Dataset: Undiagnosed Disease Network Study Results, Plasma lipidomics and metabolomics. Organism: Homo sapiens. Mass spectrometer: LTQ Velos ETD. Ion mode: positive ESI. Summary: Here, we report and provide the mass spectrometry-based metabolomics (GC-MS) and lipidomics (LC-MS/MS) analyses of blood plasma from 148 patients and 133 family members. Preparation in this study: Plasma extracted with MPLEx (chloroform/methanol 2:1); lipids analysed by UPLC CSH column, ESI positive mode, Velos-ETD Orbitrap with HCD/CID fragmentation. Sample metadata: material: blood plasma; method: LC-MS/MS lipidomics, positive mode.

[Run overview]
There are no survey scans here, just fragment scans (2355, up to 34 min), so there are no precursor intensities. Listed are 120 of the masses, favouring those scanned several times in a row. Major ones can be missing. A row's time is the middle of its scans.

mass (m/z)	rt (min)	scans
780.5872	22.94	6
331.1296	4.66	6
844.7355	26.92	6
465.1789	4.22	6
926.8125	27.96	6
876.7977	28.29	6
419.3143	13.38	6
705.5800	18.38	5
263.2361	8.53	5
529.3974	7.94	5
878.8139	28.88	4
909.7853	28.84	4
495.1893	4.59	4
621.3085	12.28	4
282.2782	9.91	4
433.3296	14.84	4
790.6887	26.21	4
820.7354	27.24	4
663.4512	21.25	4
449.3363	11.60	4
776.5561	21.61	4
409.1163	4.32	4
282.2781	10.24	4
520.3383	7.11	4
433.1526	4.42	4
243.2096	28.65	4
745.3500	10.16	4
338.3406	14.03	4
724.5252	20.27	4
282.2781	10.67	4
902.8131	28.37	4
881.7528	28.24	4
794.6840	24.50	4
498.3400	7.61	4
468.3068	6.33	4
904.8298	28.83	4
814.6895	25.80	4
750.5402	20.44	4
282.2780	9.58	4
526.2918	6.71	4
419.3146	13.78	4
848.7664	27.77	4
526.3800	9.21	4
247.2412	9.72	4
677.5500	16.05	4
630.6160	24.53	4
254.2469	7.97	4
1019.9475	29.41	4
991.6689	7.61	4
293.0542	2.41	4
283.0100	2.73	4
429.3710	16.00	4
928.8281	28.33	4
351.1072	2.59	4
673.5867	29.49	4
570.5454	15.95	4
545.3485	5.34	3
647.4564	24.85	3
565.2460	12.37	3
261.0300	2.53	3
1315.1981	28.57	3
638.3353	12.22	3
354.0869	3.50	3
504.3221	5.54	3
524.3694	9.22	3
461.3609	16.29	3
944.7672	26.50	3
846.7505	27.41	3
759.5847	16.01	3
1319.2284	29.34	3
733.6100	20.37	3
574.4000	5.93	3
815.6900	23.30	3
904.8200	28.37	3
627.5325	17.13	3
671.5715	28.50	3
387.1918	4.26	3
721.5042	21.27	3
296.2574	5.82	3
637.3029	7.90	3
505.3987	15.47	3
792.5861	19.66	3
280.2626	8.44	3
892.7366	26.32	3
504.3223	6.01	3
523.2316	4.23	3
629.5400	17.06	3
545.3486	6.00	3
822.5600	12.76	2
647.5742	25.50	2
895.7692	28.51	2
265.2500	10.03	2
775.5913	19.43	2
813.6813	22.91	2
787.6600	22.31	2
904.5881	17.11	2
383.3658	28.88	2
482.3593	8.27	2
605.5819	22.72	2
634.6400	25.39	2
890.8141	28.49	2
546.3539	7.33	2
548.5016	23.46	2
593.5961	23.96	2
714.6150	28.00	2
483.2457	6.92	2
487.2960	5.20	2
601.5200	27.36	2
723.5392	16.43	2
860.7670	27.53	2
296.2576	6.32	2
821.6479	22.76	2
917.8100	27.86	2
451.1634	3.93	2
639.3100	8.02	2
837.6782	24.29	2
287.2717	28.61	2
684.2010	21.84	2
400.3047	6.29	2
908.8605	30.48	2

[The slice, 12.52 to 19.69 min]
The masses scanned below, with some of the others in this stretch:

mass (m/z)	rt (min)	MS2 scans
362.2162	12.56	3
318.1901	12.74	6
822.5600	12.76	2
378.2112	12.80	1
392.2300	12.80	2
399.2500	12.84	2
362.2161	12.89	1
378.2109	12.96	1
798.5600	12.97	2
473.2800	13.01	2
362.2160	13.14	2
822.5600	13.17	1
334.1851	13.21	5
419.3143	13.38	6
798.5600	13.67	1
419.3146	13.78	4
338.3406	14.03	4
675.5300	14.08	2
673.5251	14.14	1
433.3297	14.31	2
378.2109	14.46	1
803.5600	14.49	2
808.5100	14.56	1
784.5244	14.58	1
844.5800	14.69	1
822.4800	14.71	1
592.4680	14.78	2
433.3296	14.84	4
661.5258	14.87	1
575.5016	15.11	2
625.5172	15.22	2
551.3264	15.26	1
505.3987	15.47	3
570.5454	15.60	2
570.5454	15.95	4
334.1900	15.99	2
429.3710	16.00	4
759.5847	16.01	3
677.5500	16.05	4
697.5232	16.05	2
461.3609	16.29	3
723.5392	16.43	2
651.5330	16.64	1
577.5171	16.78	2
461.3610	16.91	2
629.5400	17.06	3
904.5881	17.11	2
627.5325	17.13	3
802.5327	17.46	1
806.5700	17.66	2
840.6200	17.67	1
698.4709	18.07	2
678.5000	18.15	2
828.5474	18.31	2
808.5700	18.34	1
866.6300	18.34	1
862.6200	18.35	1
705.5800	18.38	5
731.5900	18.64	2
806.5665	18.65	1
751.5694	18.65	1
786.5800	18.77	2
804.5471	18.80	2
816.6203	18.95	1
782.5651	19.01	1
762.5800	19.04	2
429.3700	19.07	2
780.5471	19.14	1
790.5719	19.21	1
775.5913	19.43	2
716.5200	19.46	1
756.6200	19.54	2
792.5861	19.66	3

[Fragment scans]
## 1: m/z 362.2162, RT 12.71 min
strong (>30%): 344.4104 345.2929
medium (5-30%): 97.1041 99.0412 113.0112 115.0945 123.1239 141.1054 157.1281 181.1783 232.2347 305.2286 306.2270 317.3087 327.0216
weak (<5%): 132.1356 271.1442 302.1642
Ion formula C17H32NO7+; adduct and structure open. This scan alone may not settle the call.

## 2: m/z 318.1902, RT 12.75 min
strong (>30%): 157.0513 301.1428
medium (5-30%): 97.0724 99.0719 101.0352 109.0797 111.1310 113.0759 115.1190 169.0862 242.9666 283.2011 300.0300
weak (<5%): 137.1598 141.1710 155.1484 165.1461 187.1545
Ion formula C15H28NO6+; adduct and structure open. This scan alone may not settle the call. Much of the strong signal is not assigned to this ion.

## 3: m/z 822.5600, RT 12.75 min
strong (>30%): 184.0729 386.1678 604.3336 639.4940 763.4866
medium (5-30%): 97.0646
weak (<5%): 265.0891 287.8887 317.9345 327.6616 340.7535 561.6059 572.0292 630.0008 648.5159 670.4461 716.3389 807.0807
Neutral losses: C3H9N to 763.4866. Small ions: 97.0646 C6H9O+.

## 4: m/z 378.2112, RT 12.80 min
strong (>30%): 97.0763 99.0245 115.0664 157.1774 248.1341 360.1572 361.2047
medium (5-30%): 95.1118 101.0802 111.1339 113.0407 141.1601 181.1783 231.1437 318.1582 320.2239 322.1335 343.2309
Tentative composition C17H32NO8+. This scan alone may not settle the call.

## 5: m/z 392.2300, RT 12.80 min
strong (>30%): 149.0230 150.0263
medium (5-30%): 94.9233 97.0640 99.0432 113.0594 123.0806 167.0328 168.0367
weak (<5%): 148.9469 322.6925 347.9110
Small ions: 123.0806 C8H11O+, 113.0594 C6H9O2+.

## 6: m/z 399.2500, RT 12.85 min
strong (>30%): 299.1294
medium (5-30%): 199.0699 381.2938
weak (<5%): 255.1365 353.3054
Ion formula C18H40O7P+; adduct and structure open. This scan alone may not settle the call. Much of the strong signal is not assigned to this ion.

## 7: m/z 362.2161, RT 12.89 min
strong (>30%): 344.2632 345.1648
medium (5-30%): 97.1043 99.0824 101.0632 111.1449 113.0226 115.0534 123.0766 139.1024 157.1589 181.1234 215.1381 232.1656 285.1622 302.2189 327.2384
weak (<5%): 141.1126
Ion formula C17H32NO7+; adduct and structure open. This scan alone may not settle the call.

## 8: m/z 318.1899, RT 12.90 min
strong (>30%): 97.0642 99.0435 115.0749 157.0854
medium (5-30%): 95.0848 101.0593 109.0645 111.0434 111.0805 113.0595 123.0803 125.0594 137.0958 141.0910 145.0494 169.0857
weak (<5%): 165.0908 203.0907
Likely formula C15H24O6 ([M+NH4]+, ion C15H28NO6+). Confidence 0.87.
Ranked candidates for C15H24O6 [M+NH4]+: CC=COC1C(C2COC(C)(C)O2)OC2OC(C)(C)OC21, p=0.11 | not listed, p=0.89
Peak formulas, by exact mass: m/z 203.0907 C9H15O5+ | m/z 169.0857 C9H13O3+ | m/z 157.0854 C8H13O3+ | m/z 145.0494 C6H9O4+ | m/z 141.0910 C8H13O2+ | m/z 137.0958 C9H13O+ | m/z 125.0594 C7H9O2+ | m/z 123.0803 C8H11O+ | m/z 115.0749 C6H11O2+ | m/z 113.0595 C6H9O2+ | m/z 111.0805 C7H11O+ | m/z 111.0434 C6H7O2+ | m/z 109.0645 C7H9O+ | m/z 101.0593 C5H9O2+ | m/z 99.0435 C5H7O2+ | m/z 97.0642 C6H9O+ | m/z 95.0848 C7H11+

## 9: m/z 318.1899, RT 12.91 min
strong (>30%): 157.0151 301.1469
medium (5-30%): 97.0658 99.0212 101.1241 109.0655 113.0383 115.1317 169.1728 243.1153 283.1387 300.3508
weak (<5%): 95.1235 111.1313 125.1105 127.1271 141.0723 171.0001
Ion formula C15H28NO6+; adduct and structure open. This scan alone may not settle the call. Much of the strong signal is not assigned to this ion.

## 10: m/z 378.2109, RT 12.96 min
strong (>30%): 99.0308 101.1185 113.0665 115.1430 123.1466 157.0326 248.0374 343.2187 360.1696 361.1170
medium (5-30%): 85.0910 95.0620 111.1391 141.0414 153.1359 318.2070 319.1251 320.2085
Ion formula C17H32NO8+; adduct and structure open. This scan alone may not settle the call.

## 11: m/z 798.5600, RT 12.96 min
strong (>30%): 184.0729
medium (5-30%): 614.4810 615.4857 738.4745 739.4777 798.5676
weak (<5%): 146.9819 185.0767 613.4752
Likely the lipid PC 36:4;O (C44H80NO9P, [M+H]+). This scan alone may not settle the call. Confidence 0.74.
Peak formulas, by exact mass: m/z 798.5676 precursor | m/z 615.4857 C38H65NO5+• | m/z 614.4810 C39H67O3P+• | m/z 184.0729 C5H15NO4P+

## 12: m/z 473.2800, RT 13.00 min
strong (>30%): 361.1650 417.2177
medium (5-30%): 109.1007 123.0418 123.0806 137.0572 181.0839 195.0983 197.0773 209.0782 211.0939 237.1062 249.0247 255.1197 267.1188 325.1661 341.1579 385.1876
Neutral losses: C4H8 to 417.2177. Small ions: 123.0806 C8H11O+, 109.1007 C8H13+.

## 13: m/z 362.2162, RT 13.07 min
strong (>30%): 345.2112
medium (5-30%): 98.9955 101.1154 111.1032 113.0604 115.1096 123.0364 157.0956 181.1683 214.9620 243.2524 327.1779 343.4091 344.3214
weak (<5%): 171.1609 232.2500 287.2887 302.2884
Ion formula C17H32NO7+; adduct and structure open. This scan alone may not settle the call.

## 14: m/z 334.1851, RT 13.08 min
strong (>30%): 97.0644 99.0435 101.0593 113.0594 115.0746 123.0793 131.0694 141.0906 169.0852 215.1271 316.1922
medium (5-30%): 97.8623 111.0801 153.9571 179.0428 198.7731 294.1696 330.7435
Ion formula C15H28NO7+; adduct and structure open. This scan alone may not settle the call. Confidence 0.95.
Peak formulas, by exact mass: m/z 215.1271 C11H19O4+ | m/z 169.0852 C9H13O3+ | m/z 141.0906 C8H13O2+ | m/z 131.0694 C6H11O3+ | m/z 123.0793 C8H11O+ | m/z 115.0746 C6H11O2+ | m/z 113.0594 C6H9O2+ | m/z 111.0801 C7H11O+ | m/z 101.0593 C5H9O2+ | m/z 99.0435 C5H7O2+ | m/z 97.0644 C6H9O+

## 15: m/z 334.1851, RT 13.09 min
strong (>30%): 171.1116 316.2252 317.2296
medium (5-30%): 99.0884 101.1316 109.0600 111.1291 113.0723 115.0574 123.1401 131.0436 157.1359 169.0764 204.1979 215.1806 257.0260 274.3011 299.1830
Ion formula C15H28NO7+; adduct and structure open. This scan alone may not settle the call.

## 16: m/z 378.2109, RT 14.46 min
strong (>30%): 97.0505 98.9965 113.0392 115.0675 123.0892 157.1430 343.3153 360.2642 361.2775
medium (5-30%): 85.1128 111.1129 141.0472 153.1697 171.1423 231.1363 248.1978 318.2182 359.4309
Small ions: 97.0505 C3H5N4+.

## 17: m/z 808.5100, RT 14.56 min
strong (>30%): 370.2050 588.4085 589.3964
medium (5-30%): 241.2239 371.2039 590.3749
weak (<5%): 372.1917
Tentative composition C48H69N3NaO6+. What was isolated is the M+2 isotope of that ion. Confidence 0.55.

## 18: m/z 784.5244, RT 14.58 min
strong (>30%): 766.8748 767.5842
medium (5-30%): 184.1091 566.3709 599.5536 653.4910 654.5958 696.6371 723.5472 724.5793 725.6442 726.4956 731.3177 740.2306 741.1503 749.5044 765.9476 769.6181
Tentative composition C46H75NO7P+. This scan alone may not settle the call. Much of the strong signal is not assigned to this ion.

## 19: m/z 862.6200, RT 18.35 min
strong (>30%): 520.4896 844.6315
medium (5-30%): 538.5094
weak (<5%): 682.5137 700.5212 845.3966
Ion formula C46H88NO13+; adduct and structure open. This scan alone may not settle the call. Much of the strong signal is not assigned to this ion.

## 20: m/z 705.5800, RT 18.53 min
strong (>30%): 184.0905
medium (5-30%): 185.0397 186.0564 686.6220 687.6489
Tentative composition C40H82O7P+. This scan alone may not settle the call. Much of the strong signal is not assigned to this ion.

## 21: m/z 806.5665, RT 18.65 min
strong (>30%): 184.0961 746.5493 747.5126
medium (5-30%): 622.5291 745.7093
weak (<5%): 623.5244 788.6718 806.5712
Likely the lipid PC 38:6 (C46H80NO8P, [M+H]+). Confidence 0.82.
Peak formulas, by exact mass: m/z 806.5712 precursor | m/z 746.5493 C44H77NO6P+ (loss of C2H4O2) | m/z 622.5291 C38H73NO3P+ | m/z 184.0961 C9H14NO3+

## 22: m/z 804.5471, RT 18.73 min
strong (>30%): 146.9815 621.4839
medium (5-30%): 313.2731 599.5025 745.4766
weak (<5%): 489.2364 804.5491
Likely formula C44H80NO8P ([M+Na]+, ion C44H80NNaO8P+). Confidence 0.95. Likely class: Glycerophospholipids.
Peak formulas, by exact mass: m/z 804.5491 precursor | m/z 745.4766 C41H71NaO8P+ (loss of C3H9N) | m/z 599.5025 C39H67O4+ | m/z 489.2364 C25H39NaO6P+ | m/z 313.2731 C19H37O3+ | m/z 146.9815 C2H5NaO4P+

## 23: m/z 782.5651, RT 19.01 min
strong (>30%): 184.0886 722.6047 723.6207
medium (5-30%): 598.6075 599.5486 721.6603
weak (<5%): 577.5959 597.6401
Tentative composition C44H81NO8P+. This scan alone may not settle the call. Much of the strong signal is not assigned to this ion.

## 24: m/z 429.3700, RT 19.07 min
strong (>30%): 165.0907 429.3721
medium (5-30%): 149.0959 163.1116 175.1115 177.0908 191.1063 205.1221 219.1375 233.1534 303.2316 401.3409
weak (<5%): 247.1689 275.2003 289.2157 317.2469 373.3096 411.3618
Ion formula C29H49O2+; adduct and structure open. Confidence 0.99. Likely class: Prenol lipids.
Peak formulas, by exact mass: m/z 429.3721 precursor | m/z 411.3618 C29H47O+ (loss of H2O) | m/z 401.3409 C27H45O2+ (loss of C2H4) | m/z 303.2316 C20H31O2+ | m/z 289.2157 C19H29O2+ | m/z 275.2003 C18H27O2+ | m/z 247.1689 C16H23O2+ | m/z 233.1534 C15H21O2+ | m/z 219.1375 C14H19O2+ | m/z 205.1221 C13H17O2+ | m/z 191.1063 C12H15O2+ | m/z 177.0908 C11H13O2+ | m/z 175.1115 C12H15O+ | m/z 165.0907 C10H13O2+ | m/z 163.1116 C11H15O+ | m/z 149.0959 C10H13O+

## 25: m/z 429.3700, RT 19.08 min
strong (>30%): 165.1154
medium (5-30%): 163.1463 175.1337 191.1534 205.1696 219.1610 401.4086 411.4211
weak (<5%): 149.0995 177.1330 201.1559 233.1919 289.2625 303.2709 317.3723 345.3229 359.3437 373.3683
Ion formula C29H49O2+; adduct and structure open. This scan alone may not settle the call. Much of the strong signal is not assigned to this ion.

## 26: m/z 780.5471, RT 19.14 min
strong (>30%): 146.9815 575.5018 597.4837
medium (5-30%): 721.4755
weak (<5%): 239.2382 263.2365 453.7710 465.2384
Likely formula C42H80NO8P ([M+Na]+, ion C42H80NNaO8P+). Confidence 0.83. Likely class: Glycerophospholipids.
Peak formulas, by exact mass: m/z 721.4755 C39H71NaO8P+ (loss of C3H9N) | m/z 146.9815 C2H5NaO4P+

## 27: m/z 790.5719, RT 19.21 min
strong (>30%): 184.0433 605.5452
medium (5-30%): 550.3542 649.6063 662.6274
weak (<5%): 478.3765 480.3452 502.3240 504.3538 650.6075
Tentatively the lipid PC O-38:7 (C46H81NO7P, [M]+). This scan alone may not settle the call. Confidence 0.65.

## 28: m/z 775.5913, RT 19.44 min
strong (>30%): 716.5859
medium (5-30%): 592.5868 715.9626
Tentative composition C42H84N2O8P+. This scan alone may not settle the call.

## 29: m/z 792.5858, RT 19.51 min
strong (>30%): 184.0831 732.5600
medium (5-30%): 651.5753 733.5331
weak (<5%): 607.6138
Tentative composition C46H83NO7P+. This scan alone may not settle the call.

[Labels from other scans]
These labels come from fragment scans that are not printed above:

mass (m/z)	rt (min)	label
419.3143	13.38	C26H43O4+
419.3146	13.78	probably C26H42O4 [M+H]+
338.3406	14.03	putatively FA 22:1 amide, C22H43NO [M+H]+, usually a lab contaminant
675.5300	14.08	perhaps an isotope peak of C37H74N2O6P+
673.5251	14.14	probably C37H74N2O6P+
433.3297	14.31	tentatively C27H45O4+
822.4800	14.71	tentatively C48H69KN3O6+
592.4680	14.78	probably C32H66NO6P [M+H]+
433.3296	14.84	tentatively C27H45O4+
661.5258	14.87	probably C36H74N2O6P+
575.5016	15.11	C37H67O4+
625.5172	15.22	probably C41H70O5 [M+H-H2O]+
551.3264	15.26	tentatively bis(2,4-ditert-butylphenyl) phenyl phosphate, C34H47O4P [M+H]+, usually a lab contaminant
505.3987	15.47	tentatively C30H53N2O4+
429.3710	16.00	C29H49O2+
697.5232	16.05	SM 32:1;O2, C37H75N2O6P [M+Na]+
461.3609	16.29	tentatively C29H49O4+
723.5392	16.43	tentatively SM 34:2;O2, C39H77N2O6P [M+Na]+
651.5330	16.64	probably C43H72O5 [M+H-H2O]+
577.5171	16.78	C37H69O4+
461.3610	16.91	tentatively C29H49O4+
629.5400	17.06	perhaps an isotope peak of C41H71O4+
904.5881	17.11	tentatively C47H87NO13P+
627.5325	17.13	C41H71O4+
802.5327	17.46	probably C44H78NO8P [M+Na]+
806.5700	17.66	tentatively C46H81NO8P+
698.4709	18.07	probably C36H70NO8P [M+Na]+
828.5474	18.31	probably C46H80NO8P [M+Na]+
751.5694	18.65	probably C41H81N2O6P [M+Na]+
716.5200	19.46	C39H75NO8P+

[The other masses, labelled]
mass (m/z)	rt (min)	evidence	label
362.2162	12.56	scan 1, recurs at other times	probably C17H32NO7+ (perhaps background, or a peak's tail)
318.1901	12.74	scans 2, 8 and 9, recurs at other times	probably C15H24O6 [M+NH4]+ (perhaps background, or a peak's tail)
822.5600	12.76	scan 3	unknown
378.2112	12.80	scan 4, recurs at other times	tentatively C17H32NO8+ (perhaps background, or a peak's tail)
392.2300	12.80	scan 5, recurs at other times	unknown (perhaps background, or a peak's tail)
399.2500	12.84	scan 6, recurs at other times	probably C18H40O7P+ (the spectrum may be mixed) (perhaps background, or a peak's tail)
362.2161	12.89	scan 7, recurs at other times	probably C17H32NO7+ (perhaps background, or a peak's tail)
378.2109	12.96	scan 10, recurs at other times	probably C17H32NO8+ (perhaps background, or a peak's tail)
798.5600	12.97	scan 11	likely PC 36:4;O, C44H80NO9P [M+H]+
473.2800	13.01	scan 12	unknown
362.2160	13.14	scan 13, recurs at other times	probably C17H32NO7+ (perhaps background, or a peak's tail)
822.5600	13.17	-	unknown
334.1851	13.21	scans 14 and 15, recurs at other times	probably C15H28NO7+ (perhaps background, or a peak's tail)
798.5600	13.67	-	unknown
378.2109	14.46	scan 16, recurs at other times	unknown (perhaps background, or a peak's tail)
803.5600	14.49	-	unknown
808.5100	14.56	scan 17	perhaps an isotope peak of C48H69N3NaO6+
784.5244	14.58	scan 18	tentatively C46H75NO7P+ (the spectrum may be mixed)
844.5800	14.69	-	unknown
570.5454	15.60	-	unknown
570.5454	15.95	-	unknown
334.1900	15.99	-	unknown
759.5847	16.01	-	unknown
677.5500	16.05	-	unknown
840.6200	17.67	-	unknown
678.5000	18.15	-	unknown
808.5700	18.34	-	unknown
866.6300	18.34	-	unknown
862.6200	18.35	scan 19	probably C46H88NO13+ (the spectrum may be mixed)
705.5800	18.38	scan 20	tentatively C40H82O7P+ (the spectrum may be mixed)
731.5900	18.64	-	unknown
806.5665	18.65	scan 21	likely PC 38:6, C46H80NO8P [M+H]+
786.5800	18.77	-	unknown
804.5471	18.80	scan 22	probably C44H80NO8P [M+Na]+
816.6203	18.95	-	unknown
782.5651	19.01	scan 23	tentatively C44H81NO8P+ (the spectrum may be mixed)
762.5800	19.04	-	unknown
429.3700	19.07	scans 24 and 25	C29H49O2+
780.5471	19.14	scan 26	probably C42H80NO8P [M+Na]+
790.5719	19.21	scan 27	tentatively PC O-38:7, C46H81NO7P [M]+
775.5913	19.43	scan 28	tentatively C42H84N2O8P+
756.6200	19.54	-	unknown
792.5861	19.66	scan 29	tentatively C46H83NO7P+